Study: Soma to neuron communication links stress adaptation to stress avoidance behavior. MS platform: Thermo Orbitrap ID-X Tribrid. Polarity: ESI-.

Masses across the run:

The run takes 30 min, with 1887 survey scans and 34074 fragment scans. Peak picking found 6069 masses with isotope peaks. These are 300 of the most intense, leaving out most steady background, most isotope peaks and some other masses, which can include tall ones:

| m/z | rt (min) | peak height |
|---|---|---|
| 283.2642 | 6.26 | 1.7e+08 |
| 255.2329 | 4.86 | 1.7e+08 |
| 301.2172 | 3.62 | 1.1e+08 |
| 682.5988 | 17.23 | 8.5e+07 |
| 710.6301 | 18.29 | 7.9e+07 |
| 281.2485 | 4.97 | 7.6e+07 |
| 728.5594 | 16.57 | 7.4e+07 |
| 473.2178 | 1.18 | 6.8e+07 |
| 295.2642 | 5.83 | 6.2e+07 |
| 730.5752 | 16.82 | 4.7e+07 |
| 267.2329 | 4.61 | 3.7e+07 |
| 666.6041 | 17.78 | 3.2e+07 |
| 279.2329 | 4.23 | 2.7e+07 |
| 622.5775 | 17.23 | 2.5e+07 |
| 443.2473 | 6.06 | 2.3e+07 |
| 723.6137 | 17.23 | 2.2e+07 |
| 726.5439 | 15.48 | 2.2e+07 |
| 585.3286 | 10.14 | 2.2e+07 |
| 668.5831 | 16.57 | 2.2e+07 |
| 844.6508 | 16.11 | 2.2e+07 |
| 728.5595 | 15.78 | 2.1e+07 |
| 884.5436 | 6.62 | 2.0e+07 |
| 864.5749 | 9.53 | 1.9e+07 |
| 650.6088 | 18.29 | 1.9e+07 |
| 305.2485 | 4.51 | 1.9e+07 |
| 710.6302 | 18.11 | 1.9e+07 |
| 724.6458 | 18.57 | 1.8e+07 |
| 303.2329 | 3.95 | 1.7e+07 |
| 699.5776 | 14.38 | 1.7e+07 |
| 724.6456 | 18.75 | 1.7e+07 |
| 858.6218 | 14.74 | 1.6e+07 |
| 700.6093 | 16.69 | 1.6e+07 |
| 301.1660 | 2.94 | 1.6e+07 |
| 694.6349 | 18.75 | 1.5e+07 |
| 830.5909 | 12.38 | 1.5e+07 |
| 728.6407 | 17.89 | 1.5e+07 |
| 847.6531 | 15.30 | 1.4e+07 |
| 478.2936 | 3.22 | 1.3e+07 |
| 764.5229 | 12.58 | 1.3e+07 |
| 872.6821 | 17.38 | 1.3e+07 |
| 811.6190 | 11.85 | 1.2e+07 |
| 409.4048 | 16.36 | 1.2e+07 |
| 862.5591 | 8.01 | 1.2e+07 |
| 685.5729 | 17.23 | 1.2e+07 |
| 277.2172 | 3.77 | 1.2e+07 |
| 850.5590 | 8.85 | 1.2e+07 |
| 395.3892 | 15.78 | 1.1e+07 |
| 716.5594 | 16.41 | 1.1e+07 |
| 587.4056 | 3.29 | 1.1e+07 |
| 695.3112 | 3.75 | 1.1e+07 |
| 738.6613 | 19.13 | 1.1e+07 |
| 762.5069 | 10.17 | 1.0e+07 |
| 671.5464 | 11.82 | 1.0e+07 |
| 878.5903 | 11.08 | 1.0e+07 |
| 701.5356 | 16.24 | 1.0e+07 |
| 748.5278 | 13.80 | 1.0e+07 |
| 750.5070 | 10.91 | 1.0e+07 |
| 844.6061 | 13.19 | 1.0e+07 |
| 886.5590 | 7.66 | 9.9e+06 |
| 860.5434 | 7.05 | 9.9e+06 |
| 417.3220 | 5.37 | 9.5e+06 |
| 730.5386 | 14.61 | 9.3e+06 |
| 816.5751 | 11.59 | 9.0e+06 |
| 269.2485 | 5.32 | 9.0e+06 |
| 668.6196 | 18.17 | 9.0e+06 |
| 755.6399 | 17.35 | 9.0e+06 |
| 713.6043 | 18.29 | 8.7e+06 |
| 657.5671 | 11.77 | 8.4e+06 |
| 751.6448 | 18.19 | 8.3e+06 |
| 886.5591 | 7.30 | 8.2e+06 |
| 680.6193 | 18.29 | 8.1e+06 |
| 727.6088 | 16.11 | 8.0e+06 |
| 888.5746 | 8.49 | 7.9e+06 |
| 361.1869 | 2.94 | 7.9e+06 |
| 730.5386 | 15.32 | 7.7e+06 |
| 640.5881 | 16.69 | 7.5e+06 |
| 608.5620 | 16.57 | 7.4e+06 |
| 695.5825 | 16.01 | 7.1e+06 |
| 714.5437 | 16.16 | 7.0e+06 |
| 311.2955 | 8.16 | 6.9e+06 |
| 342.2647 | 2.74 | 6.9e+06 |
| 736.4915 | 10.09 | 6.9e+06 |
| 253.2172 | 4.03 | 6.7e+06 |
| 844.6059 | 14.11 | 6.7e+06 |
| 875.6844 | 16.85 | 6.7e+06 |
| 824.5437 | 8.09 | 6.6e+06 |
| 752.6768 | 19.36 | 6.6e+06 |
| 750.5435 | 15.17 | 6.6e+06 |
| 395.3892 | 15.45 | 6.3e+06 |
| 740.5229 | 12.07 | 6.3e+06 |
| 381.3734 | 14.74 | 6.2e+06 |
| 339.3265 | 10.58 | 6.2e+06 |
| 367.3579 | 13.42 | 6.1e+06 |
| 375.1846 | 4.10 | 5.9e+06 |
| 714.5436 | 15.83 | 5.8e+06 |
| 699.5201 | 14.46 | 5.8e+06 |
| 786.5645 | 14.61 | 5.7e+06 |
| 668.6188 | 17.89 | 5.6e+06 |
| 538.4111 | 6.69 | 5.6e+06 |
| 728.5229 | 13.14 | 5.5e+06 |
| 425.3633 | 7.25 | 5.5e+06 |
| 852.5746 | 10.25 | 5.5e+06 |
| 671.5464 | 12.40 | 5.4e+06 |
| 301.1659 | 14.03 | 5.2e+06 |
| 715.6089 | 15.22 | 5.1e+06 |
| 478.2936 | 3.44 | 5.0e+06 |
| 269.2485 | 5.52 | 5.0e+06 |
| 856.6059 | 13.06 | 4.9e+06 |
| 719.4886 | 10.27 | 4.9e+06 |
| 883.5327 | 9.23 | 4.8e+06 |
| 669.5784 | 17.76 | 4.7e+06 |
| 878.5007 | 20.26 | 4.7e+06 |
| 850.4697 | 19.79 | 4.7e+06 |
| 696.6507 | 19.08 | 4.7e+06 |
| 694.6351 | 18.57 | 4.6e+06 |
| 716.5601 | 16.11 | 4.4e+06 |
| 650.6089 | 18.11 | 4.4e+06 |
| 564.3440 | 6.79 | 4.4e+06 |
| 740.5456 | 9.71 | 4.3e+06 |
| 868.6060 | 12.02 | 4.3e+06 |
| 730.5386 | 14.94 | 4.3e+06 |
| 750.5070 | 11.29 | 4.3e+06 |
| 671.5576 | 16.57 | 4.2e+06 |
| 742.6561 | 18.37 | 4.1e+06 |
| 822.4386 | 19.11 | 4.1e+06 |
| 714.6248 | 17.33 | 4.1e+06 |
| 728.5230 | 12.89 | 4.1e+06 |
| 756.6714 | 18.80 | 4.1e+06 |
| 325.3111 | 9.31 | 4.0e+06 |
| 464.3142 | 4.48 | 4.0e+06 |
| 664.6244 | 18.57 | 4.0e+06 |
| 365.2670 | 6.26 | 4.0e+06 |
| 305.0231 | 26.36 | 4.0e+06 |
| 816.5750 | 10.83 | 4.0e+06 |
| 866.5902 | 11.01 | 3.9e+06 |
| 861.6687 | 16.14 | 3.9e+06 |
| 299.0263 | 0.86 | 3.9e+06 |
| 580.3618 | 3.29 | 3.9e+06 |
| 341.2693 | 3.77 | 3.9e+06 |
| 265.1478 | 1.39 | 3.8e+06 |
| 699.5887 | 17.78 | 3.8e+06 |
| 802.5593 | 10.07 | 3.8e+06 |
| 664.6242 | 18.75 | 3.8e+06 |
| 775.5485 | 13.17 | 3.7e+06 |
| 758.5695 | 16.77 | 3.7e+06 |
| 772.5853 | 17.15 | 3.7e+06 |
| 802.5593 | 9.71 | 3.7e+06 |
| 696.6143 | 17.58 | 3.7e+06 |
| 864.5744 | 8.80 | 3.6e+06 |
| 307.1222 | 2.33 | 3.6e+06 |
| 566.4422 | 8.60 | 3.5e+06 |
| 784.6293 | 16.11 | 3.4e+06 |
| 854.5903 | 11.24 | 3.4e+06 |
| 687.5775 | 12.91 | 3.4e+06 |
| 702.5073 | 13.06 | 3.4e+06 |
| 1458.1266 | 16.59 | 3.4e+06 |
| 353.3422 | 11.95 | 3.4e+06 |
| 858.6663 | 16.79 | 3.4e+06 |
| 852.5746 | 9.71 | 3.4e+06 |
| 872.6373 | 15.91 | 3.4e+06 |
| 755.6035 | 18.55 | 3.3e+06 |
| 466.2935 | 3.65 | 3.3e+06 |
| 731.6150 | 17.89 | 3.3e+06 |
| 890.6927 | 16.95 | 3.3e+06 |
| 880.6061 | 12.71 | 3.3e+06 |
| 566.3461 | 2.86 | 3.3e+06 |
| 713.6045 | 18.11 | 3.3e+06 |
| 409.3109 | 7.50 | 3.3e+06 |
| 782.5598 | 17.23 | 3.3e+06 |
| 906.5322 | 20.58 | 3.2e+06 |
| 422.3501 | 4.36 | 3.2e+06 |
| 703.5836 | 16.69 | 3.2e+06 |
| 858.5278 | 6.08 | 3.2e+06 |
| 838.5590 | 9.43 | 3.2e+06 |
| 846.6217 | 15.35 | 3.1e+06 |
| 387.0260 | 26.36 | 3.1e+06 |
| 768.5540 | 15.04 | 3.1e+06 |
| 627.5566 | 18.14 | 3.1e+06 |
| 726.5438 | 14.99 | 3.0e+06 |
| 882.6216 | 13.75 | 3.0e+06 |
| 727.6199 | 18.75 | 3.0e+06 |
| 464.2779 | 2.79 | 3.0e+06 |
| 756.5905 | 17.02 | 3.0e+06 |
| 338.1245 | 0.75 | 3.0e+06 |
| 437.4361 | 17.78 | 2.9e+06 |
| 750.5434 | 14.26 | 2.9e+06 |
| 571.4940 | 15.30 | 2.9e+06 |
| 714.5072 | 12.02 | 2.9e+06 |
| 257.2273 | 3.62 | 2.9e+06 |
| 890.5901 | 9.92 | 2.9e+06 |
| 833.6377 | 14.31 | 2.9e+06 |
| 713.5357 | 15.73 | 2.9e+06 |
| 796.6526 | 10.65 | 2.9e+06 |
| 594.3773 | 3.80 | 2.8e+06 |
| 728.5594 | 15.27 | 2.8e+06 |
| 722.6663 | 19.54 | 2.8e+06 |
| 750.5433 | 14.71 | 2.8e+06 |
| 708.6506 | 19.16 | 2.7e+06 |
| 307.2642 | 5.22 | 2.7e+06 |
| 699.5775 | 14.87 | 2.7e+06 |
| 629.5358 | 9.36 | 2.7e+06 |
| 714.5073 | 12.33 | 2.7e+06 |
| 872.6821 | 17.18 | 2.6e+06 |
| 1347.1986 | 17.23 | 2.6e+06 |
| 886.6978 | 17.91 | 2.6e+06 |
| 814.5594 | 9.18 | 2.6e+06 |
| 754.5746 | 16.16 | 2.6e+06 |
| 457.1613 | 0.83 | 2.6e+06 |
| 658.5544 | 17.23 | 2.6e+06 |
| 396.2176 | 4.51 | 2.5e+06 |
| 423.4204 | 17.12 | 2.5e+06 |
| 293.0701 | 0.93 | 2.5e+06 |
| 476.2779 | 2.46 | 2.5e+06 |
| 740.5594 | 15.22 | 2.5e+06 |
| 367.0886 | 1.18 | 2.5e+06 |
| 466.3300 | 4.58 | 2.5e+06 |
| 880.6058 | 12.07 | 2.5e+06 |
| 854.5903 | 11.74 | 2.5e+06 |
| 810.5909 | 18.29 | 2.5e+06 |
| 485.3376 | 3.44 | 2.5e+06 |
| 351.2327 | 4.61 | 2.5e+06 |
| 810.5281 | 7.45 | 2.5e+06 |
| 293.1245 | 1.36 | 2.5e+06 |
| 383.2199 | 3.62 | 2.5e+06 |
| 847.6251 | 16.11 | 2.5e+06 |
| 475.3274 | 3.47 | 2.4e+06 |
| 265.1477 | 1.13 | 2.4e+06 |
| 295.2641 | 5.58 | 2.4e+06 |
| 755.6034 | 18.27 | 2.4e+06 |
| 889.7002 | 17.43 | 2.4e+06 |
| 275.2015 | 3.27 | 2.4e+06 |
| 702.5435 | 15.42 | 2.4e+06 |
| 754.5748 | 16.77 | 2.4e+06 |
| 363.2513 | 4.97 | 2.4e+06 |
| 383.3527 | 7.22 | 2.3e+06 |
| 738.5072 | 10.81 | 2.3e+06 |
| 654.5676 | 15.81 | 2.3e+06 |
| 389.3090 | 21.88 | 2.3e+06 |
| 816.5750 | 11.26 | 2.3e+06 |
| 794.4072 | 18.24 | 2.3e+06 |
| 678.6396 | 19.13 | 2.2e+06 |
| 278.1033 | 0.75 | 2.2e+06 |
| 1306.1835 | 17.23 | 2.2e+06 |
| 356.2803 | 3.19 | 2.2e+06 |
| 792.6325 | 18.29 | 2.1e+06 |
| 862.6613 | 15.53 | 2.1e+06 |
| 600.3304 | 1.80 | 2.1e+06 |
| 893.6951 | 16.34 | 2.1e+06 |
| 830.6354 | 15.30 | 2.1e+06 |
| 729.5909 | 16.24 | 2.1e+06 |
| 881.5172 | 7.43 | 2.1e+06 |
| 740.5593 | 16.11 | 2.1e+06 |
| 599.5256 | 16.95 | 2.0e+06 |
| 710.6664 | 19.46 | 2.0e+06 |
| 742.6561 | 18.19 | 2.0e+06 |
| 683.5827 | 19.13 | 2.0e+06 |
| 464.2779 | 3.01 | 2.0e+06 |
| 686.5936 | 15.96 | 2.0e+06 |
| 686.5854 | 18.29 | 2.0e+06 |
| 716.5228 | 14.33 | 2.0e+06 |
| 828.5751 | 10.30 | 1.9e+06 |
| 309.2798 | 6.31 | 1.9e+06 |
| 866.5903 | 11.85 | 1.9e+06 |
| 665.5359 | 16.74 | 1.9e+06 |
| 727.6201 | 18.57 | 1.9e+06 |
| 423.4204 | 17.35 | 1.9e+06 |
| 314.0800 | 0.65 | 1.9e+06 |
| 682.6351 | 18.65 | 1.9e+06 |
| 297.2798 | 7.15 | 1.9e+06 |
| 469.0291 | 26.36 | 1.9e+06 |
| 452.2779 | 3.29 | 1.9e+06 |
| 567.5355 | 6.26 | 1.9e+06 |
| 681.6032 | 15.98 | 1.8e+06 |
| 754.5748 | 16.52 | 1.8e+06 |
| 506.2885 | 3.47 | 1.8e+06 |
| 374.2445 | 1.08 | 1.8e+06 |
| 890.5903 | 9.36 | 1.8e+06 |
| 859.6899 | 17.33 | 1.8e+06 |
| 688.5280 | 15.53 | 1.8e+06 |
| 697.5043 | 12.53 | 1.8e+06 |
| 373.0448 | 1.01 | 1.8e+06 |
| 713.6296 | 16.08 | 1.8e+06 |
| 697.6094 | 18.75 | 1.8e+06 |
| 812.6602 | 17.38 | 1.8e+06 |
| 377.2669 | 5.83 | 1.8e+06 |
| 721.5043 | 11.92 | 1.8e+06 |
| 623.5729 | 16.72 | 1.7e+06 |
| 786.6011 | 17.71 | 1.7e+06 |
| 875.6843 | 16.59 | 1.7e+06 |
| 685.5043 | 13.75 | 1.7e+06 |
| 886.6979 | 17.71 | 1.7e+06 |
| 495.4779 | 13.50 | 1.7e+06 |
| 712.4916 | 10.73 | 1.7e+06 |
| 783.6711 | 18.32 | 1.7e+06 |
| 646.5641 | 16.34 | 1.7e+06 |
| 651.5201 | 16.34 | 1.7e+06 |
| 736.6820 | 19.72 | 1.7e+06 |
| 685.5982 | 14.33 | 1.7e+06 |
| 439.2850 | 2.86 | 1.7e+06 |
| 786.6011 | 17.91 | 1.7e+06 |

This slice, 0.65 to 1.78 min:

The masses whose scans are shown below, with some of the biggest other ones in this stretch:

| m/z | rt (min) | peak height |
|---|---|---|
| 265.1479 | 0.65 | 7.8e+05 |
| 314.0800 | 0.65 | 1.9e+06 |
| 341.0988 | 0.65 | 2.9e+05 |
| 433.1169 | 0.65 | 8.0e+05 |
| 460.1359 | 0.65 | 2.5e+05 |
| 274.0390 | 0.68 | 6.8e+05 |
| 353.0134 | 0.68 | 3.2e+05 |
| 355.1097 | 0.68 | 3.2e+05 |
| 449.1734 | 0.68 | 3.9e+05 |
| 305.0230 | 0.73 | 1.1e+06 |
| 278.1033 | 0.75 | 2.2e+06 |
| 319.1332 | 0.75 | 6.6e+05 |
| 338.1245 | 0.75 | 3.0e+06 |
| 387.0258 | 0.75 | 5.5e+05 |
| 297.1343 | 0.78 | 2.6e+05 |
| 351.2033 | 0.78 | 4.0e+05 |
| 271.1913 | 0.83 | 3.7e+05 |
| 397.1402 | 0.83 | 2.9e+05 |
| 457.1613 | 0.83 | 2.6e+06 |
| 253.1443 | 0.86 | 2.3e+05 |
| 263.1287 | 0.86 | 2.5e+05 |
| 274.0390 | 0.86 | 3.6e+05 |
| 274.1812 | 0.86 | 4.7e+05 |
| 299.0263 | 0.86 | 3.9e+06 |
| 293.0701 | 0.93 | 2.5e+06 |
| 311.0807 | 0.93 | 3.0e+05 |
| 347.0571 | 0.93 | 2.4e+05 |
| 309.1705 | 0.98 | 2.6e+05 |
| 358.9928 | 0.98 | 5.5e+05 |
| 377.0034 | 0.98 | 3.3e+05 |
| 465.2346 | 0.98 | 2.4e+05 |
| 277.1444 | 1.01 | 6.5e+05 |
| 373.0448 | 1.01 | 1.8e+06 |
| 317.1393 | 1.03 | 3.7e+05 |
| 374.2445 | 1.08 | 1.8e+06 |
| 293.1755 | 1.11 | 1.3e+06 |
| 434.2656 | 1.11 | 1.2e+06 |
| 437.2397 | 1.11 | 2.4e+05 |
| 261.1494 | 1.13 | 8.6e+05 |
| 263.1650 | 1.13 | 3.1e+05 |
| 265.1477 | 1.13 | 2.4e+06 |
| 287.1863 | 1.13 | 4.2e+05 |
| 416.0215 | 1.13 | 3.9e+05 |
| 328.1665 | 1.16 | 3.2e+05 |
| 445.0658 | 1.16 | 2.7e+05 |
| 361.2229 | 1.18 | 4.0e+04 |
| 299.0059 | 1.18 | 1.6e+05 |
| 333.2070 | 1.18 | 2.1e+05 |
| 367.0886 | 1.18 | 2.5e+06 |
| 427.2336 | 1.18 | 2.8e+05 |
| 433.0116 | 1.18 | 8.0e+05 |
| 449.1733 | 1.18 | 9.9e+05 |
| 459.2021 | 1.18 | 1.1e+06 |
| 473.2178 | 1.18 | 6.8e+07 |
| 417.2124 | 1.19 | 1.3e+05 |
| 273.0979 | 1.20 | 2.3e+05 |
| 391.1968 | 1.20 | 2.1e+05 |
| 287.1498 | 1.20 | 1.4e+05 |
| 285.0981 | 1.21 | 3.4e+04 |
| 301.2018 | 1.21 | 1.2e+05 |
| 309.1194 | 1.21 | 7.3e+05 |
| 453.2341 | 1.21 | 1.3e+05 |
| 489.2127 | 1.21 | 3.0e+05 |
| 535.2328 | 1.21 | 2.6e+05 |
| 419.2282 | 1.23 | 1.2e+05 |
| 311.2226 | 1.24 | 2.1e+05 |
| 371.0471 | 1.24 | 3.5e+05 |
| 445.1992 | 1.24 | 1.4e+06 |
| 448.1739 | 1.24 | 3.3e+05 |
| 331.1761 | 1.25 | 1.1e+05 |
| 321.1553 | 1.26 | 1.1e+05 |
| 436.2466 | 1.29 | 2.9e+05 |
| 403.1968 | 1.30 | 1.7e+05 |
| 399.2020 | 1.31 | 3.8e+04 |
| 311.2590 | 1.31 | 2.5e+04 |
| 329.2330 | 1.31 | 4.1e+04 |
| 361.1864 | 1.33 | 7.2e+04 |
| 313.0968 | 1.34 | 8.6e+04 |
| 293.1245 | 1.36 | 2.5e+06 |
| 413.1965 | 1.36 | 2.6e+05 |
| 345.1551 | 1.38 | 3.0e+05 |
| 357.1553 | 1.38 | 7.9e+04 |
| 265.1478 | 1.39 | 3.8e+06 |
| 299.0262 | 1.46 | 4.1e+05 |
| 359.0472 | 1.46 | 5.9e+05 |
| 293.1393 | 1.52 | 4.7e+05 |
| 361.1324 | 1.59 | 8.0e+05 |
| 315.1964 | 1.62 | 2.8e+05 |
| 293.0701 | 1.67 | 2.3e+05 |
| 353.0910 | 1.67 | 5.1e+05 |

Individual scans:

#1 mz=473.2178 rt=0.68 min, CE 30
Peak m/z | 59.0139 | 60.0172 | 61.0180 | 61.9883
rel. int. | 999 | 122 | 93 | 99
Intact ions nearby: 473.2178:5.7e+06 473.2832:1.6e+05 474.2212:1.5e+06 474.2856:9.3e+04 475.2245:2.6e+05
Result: Ion formula probably C26H33O8-. This scan alone may not settle the call.
Peaks: 59.0139: C2H3O2-

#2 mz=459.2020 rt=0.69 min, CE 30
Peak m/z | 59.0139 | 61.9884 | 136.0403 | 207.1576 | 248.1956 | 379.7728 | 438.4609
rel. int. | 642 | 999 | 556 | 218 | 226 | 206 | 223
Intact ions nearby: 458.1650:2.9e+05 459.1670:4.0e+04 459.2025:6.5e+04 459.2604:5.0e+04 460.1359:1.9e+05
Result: Comes out with scan 1, and the two masses fit one molecule, C24H30O6, as [M+CH3COO]- there and [M+HCOO]- here. The ion is then C25H31O8-.

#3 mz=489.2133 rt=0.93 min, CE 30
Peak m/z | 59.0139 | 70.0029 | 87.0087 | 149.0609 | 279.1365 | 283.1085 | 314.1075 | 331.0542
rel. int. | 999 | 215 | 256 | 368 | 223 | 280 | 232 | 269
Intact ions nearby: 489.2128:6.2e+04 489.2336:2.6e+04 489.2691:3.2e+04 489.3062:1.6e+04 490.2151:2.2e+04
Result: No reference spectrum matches. Formula: undetermined. The spectrum may be mixed.

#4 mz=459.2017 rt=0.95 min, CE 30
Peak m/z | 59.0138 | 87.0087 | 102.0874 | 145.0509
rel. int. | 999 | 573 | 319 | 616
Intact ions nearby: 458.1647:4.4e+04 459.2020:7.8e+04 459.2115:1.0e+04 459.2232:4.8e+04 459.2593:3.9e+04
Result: This mass peaks at the same time as that of scan 1, and together they fit one molecule, C24H30O6, as [M+CH3COO]- there and [M+HCOO]- here. The ion is then C25H31O8-.
Peaks: 59.0138: C2H3O2-; 87.0087: C3H3O3-; 145.0509: C6H9O4-

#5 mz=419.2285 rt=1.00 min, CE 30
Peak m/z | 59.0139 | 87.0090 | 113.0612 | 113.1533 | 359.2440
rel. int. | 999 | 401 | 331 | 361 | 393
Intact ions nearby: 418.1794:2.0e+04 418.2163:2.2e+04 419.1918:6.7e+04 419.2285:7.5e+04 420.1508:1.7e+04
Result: Ion formula C20H35O9-; adduct and structure open. This scan alone may not settle the call. The spectrum may be mixed.
Peaks: 59.0139: C2H3O2-; 87.0090: C3H3O3-; 113.0612: C6H9O2-

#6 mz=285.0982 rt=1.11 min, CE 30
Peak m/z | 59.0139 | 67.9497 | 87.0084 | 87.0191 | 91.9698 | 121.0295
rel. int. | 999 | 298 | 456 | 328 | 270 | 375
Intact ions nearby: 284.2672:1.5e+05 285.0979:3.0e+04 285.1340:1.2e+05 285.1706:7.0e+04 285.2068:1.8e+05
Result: Ion formula C13H17O7-; adduct and structure open. This scan alone may not settle the call. The spectrum may be mixed.
Peaks: 59.0139: C2H3O2-; 87.0084: C3H3O3-; 121.0295: C7H5O2-

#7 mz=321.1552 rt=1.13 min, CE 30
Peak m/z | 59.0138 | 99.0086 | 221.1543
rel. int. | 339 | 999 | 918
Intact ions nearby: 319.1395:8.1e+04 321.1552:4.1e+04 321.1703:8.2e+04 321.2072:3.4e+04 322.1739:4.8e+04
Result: Ion formula probably C14H25O8-. This scan alone may not settle the call. The spectrum may be mixed.
Peaks: 59.0138: C2H3O2-; 99.0086: C4H3O3-

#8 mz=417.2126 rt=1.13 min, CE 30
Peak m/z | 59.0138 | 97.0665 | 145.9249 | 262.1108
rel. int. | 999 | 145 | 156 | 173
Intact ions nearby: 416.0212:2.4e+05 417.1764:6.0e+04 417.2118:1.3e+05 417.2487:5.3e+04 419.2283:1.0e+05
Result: Ion formula probably C20H33O9-.
Peaks: 59.0138: C2H3O2-; 97.0665: C6H9O-

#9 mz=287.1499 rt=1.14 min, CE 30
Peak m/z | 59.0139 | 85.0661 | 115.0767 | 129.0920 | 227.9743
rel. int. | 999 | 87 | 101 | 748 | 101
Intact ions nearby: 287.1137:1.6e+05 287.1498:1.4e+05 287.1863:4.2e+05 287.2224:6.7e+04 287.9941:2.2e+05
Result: Likely formula C14H24O6 ([M-H]-, ion C14H23O6-). The spectrum may be mixed.
Peaks: 59.0139: C2H3O2-; 85.0661: C5H9O-; 115.0767: C6H11O2-; 129.0920: C7H13O2-

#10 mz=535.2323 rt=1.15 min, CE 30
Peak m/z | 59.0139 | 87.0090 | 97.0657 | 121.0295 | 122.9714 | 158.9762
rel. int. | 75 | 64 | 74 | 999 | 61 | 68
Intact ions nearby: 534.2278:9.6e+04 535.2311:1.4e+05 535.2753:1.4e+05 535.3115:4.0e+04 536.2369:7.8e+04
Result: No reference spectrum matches. Ranked ion formulas (unconfirmed): C32H36FO4S- 0.19. The spectrum may be mixed.

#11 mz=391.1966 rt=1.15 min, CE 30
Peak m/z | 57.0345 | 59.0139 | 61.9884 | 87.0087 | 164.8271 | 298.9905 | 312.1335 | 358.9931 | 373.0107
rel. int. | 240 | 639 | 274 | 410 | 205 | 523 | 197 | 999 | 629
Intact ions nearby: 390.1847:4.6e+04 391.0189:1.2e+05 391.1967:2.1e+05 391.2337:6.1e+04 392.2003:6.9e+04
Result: Ion formula probably C18H31O9-. This scan alone may not settle the call. Much of the strong signal is not assigned to this ion.

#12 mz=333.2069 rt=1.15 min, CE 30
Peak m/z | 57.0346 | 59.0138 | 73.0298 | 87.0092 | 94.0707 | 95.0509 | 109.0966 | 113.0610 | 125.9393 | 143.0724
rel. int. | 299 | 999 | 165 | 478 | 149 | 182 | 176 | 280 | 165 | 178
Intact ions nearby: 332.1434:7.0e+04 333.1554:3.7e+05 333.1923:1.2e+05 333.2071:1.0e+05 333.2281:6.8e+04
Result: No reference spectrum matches. Ranked ion formulas (unconfirmed): C20H29O4- 0.80. Top candidate: [M-H]- of C20H30O4. If C20H29O4-: fragment formulas: 113.0610 C6H9O2-, 95.0509 C6H7O-, 87.0092 C3H3O3-, 73.0298 C3H5O2-, 59.0138 C2H3O2-, 57.0346 C3H5O-. The spectrum may be mixed.

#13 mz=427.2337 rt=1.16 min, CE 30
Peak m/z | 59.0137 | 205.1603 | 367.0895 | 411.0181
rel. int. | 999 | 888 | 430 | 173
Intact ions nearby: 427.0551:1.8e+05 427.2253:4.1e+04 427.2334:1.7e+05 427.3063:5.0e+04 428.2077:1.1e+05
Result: Ion formula C22H35O8-; adduct and structure open. This scan alone may not settle the call. The spectrum may be mixed.
Peaks: 59.0137: C2H3O2-; 205.1603: C14H21O-

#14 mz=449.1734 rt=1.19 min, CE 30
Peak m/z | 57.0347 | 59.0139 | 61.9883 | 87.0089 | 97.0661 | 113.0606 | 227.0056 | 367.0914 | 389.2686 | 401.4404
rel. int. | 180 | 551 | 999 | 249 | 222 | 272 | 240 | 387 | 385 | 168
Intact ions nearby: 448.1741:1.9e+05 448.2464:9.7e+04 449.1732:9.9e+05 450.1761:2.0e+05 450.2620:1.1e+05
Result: This mass peaks at the same time as that of scan 1, and the two masses fit one molecule, C24H30O6, as [M+CH3COO]- there and [M+Cl]- here. That would make the ion C24H30ClO6-.

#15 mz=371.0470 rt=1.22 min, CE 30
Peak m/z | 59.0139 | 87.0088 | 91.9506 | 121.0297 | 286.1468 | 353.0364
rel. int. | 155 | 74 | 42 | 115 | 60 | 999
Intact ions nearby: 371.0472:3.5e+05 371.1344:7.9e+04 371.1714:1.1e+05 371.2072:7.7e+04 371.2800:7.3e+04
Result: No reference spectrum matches. Ranked ion formulas (unconfirmed): C11H15O14- 0.80; C15H16ClN2O5S- 0.10. Top candidate: [M-H]- of C11H16O14. If C11H15O14-: assigned product ions: 353.0364 C11H13O13-, 121.0297 C7H5O2-, 87.0088 C3H3O3-, 59.0139 C2H3O2-. Losses from the precursor: H2O to 353.0364. The spectrum may be mixed.

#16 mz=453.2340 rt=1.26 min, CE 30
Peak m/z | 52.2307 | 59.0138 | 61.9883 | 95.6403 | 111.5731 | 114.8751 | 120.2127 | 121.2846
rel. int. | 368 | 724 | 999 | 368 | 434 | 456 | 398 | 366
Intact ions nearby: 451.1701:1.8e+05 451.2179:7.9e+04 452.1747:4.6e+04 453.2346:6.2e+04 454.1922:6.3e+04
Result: Ion formula probably C20H37O11-. This ion alone may not settle the call. Much of the strong signal is not assigned to this ion.

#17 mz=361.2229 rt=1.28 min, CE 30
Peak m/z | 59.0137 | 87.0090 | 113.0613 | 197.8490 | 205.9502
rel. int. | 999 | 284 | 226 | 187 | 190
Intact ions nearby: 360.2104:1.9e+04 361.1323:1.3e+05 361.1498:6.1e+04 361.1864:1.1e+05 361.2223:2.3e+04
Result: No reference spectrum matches. Formula: undetermined. The spectrum may be mixed.

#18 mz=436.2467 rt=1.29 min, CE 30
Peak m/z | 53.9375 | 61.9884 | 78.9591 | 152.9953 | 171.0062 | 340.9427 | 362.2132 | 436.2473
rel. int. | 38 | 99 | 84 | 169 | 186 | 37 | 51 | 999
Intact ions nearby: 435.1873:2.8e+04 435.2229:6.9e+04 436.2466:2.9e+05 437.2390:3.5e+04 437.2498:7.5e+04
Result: Ion formula probably C20H39NO7P-.
Peaks: 78.9591: O3P-; 152.9953: C3H6O5P-; 171.0062: C3H8O6P-; 436.2473: C20H39NO7P- precursor

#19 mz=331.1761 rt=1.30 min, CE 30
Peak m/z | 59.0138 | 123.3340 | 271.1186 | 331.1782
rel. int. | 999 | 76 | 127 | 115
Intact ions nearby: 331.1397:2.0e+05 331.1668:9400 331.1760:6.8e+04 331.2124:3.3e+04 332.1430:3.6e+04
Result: Ion formula C16H27O7-; adduct and structure open. This scan alone may not settle the call. The spectrum may be mixed.
Peaks: 59.0138: C2H3O2-; 271.1186: C13H19O6-; 331.1782: C16H27O7- precursor

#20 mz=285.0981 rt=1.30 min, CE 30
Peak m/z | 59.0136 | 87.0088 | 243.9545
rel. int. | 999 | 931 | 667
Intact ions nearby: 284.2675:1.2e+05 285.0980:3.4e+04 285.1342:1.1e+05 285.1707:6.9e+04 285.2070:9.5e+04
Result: Ion formula probably C13H17O7-. The spectrum may be mixed.
Peaks: 59.0136: C2H3O2-; 87.0088: C3H3O3-

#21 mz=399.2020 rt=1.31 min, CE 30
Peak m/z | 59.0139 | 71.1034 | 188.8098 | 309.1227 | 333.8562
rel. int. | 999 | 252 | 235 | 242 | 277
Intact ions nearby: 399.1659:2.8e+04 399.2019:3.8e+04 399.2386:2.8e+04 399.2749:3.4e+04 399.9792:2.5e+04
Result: Ion formula probably C20H31O8-. Much of the strong signal is not assigned to this ion. The spectrum may be mixed.

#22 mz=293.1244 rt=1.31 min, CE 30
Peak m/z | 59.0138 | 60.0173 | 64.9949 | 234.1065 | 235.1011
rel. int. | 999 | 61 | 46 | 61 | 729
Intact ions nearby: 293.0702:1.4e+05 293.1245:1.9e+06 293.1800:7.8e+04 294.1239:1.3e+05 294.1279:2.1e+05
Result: Ion formula probably C12H21O8-. This ion alone may not settle the call.
Peaks: 59.0138: C2H3O2-

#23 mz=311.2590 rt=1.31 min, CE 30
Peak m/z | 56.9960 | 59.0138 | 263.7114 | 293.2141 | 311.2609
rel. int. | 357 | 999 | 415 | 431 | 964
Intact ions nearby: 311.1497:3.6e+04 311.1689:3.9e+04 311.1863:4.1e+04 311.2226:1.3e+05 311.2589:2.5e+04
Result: Ion formula C19H35O3-; adduct and structure open. The spectrum may be mixed.

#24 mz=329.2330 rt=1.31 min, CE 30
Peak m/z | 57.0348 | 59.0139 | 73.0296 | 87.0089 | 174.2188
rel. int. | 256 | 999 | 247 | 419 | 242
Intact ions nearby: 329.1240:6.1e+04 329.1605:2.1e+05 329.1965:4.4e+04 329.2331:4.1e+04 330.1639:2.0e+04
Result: Ion formula C18H33O5-; adduct and structure open.
Peaks: 57.0348: C3H5O-; 59.0139: C2H3O2-; 73.0296: C3H5O2-; 87.0089: C3H3O3-

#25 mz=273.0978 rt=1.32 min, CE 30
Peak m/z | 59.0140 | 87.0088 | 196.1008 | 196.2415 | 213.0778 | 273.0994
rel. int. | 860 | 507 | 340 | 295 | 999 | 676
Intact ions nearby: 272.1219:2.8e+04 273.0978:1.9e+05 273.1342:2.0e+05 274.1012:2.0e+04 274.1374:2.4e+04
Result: Ion formula C12H17O7-; adduct and structure open.
Peaks: 59.0140: C2H3O2-; 87.0088: C3H3O3-; 213.0778: C10H13O5-; 273.0994: C12H17O7- precursor

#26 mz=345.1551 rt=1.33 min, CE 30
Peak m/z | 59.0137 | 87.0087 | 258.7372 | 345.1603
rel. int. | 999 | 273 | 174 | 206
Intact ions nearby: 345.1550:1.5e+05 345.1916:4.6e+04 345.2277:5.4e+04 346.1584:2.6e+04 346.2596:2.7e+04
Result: Ion formula C16H25O8-; adduct and structure open.
Peaks: 59.0137: C2H3O2-; 87.0087: C3H3O3-

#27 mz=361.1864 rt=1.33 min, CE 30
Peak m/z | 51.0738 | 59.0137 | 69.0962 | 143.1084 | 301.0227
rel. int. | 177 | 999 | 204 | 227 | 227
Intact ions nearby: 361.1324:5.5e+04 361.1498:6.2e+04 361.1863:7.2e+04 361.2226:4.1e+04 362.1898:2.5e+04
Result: Ion formula C17H29O8-; adduct and structure open.
Peaks: 59.0137: C2H3O2-; 143.1084: C8H15O2-

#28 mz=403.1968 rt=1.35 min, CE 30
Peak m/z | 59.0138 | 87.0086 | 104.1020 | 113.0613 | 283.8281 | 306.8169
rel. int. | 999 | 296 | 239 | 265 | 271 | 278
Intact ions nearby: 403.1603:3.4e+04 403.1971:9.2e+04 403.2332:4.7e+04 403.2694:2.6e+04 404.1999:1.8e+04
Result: Ion formula C19H31O9-; adduct and structure open.
Peaks: 59.0138: C2H3O2-; 87.0086: C3H3O3-; 113.0613: C6H9O2-

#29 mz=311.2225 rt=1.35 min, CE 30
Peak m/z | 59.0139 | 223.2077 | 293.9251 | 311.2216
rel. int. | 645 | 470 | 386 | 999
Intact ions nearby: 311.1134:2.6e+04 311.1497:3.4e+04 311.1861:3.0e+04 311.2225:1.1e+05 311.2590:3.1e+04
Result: Ion formula C18H31O4-; adduct and structure open.
Peaks: 59.0139: C2H3O2-; 223.2077: C15H27O-; 311.2216: C18H31O4- precursor

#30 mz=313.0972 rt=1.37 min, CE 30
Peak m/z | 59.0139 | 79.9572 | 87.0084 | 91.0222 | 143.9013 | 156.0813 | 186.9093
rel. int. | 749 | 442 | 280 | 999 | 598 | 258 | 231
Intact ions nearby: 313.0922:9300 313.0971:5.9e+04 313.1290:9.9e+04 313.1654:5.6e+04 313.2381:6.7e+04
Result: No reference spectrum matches. Formula: undetermined. The spectrum may be mixed.

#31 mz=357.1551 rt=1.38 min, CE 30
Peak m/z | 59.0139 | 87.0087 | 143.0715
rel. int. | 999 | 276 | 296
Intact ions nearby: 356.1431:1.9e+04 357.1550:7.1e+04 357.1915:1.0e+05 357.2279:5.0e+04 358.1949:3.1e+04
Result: Ion formula C17H25O8-; adduct and structure open.
Peaks: 59.0139: C2H3O2-; 87.0087: C3H3O3-; 143.0715: C7H11O3-

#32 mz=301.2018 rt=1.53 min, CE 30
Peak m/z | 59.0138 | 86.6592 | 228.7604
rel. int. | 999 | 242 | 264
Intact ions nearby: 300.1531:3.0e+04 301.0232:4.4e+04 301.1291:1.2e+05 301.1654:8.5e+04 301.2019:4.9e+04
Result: Ion formula C16H29O5-; adduct and structure open. This scan alone may not settle the call. The spectrum may be mixed.
Peaks: 59.0138: C2H3O2-

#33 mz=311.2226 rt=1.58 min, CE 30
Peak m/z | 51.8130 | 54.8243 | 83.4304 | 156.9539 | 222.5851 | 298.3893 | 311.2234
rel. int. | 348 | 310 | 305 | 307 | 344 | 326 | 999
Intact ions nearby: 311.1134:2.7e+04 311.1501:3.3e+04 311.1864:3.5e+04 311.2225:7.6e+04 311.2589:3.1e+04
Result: Ion formula probably C18H31O4-. This scan alone may not settle the call. Much of the strong signal is not assigned to this ion. The spectrum may be mixed.

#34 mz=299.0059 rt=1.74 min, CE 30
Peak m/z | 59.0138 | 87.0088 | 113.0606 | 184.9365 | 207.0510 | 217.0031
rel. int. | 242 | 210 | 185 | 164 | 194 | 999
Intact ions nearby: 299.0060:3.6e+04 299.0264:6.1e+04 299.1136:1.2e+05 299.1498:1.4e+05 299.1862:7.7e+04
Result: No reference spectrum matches. Formula: undetermined. The spectrum may be mixed.

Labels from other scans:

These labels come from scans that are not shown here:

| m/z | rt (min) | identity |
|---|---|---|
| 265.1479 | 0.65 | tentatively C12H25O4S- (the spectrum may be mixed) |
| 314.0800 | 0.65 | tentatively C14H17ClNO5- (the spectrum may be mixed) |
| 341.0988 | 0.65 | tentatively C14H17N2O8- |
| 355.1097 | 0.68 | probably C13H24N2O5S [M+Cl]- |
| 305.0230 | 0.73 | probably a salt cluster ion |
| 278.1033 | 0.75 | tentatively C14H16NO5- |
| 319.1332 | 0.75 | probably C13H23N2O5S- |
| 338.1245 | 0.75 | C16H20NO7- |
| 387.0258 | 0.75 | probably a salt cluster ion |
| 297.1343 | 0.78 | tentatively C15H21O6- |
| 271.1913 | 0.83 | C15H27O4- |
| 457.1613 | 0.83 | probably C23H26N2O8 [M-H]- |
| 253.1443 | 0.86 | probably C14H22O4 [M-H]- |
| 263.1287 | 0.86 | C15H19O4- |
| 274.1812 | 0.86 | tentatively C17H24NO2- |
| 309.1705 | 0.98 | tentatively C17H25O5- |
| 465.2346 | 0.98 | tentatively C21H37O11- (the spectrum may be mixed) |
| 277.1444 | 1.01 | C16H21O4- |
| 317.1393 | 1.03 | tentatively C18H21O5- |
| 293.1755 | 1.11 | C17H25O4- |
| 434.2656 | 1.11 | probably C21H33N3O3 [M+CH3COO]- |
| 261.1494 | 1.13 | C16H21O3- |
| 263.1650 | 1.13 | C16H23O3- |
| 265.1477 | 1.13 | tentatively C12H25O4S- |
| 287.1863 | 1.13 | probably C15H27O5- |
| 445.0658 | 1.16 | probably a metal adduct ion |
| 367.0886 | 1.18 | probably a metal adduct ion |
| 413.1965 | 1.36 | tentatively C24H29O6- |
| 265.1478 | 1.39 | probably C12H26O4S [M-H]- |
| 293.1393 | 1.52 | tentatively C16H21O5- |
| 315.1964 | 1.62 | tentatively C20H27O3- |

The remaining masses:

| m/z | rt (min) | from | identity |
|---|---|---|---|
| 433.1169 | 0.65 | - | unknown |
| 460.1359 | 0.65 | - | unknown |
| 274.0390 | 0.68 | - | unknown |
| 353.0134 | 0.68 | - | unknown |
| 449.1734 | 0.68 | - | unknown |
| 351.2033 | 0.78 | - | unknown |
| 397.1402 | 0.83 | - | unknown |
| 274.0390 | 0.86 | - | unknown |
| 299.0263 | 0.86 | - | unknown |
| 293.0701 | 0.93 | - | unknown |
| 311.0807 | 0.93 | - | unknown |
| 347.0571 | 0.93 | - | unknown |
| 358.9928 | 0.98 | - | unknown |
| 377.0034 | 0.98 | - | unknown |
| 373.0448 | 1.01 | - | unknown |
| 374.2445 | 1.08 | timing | probably [M-H]- of the molecule that gives 434.2656 (C21H33N3O3) |
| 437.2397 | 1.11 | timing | probably [M+NO3]- of the molecule that gives 434.2656 (C21H33N3O3) |
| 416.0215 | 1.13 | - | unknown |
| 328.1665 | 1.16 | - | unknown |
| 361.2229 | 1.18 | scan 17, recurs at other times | unknown (perhaps background, or a peak's tail) |
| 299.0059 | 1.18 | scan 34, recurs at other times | unknown (perhaps background, or a peak's tail) |
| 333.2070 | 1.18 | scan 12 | unknown |
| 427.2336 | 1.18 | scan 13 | probably C22H35O8- (the spectrum may be mixed) |
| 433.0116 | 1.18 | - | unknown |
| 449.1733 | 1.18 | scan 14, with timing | probably [M+Cl]- of the molecule that gives 473.2178 (tentatively C24H30O6) |
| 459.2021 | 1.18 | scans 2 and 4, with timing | probably [M+HCOO]- of the molecule that gives 473.2178 (tentatively C24H30O6) |
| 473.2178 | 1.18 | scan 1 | tentatively C26H33O8-, which with 459.2021 and 449.1733 fits [M+CH3COO]- of C24H30O6 |
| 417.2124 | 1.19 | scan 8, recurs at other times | tentatively C20H33O9- (perhaps background, or a peak's tail) |
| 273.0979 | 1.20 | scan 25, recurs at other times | C12H17O7- (perhaps background, or a peak's tail) |
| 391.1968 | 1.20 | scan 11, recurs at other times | tentatively C18H31O9- (the spectrum may be mixed) (perhaps background, or a peak's tail) |
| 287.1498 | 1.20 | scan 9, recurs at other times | probably C14H24O6 [M-H]- (the spectrum may be mixed) (perhaps background, or a peak's tail) |
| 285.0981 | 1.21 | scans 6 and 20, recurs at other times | probably C13H17O7- (the spectrum may be mixed) (perhaps background, or a peak's tail) |
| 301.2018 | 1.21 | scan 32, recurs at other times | probably C16H29O5- (the spectrum may be mixed) (perhaps background, or a peak's tail) |
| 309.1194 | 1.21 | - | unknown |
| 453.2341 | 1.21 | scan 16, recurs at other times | tentatively C20H37O11- (the spectrum may be mixed) (perhaps background, or a peak's tail) |
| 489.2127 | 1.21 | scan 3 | unknown |
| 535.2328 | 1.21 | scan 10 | unknown |
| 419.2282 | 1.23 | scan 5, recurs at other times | probably C20H35O9- (the spectrum may be mixed) (perhaps background, or a peak's tail) |
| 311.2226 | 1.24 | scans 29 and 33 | C18H31O4- |
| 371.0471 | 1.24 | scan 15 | unknown |
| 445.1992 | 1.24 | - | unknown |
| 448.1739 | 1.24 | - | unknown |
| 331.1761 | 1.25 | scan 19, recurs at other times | probably C16H27O7- (the spectrum may be mixed) (perhaps background, or a peak's tail) |
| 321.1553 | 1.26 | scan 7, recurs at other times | tentatively C14H25O8- (the spectrum may be mixed) (perhaps background, or a peak's tail) |
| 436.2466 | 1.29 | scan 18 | tentatively C20H39NO7P- |
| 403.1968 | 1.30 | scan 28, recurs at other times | C19H31O9- (perhaps background, or a peak's tail) |
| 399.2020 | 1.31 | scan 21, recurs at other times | tentatively C20H31O8- (the spectrum may be mixed) (perhaps background, or a peak's tail) |
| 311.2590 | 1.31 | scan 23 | probably C19H35O3- (the spectrum may be mixed) |
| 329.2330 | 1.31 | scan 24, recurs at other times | C18H33O5- (perhaps background, or a peak's tail) |
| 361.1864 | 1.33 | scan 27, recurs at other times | C17H29O8- (perhaps background, or a peak's tail) |
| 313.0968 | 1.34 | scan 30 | unknown |
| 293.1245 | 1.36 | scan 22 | tentatively C12H21O8- |
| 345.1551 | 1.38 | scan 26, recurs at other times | C16H25O8- (perhaps background, or a peak's tail) |
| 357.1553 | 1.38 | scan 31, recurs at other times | C17H25O8- (perhaps background, or a peak's tail) |
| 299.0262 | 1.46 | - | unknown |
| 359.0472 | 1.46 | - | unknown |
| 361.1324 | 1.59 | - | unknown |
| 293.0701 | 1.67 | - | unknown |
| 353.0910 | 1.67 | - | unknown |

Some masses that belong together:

- At 1.11 min, 3 masses probably come from one molecule, C21H33N3O3: 434.2656 [M+CH3COO]-, 374.2445 [M-H]- and 437.2397 [M+NO3]-.
- At 1.18 min, 3 masses probably come from one molecule, C24H30O6: 473.2178 [M+CH3COO]-, 459.2021 [M+HCOO]- and 449.1733 [M+Cl]-.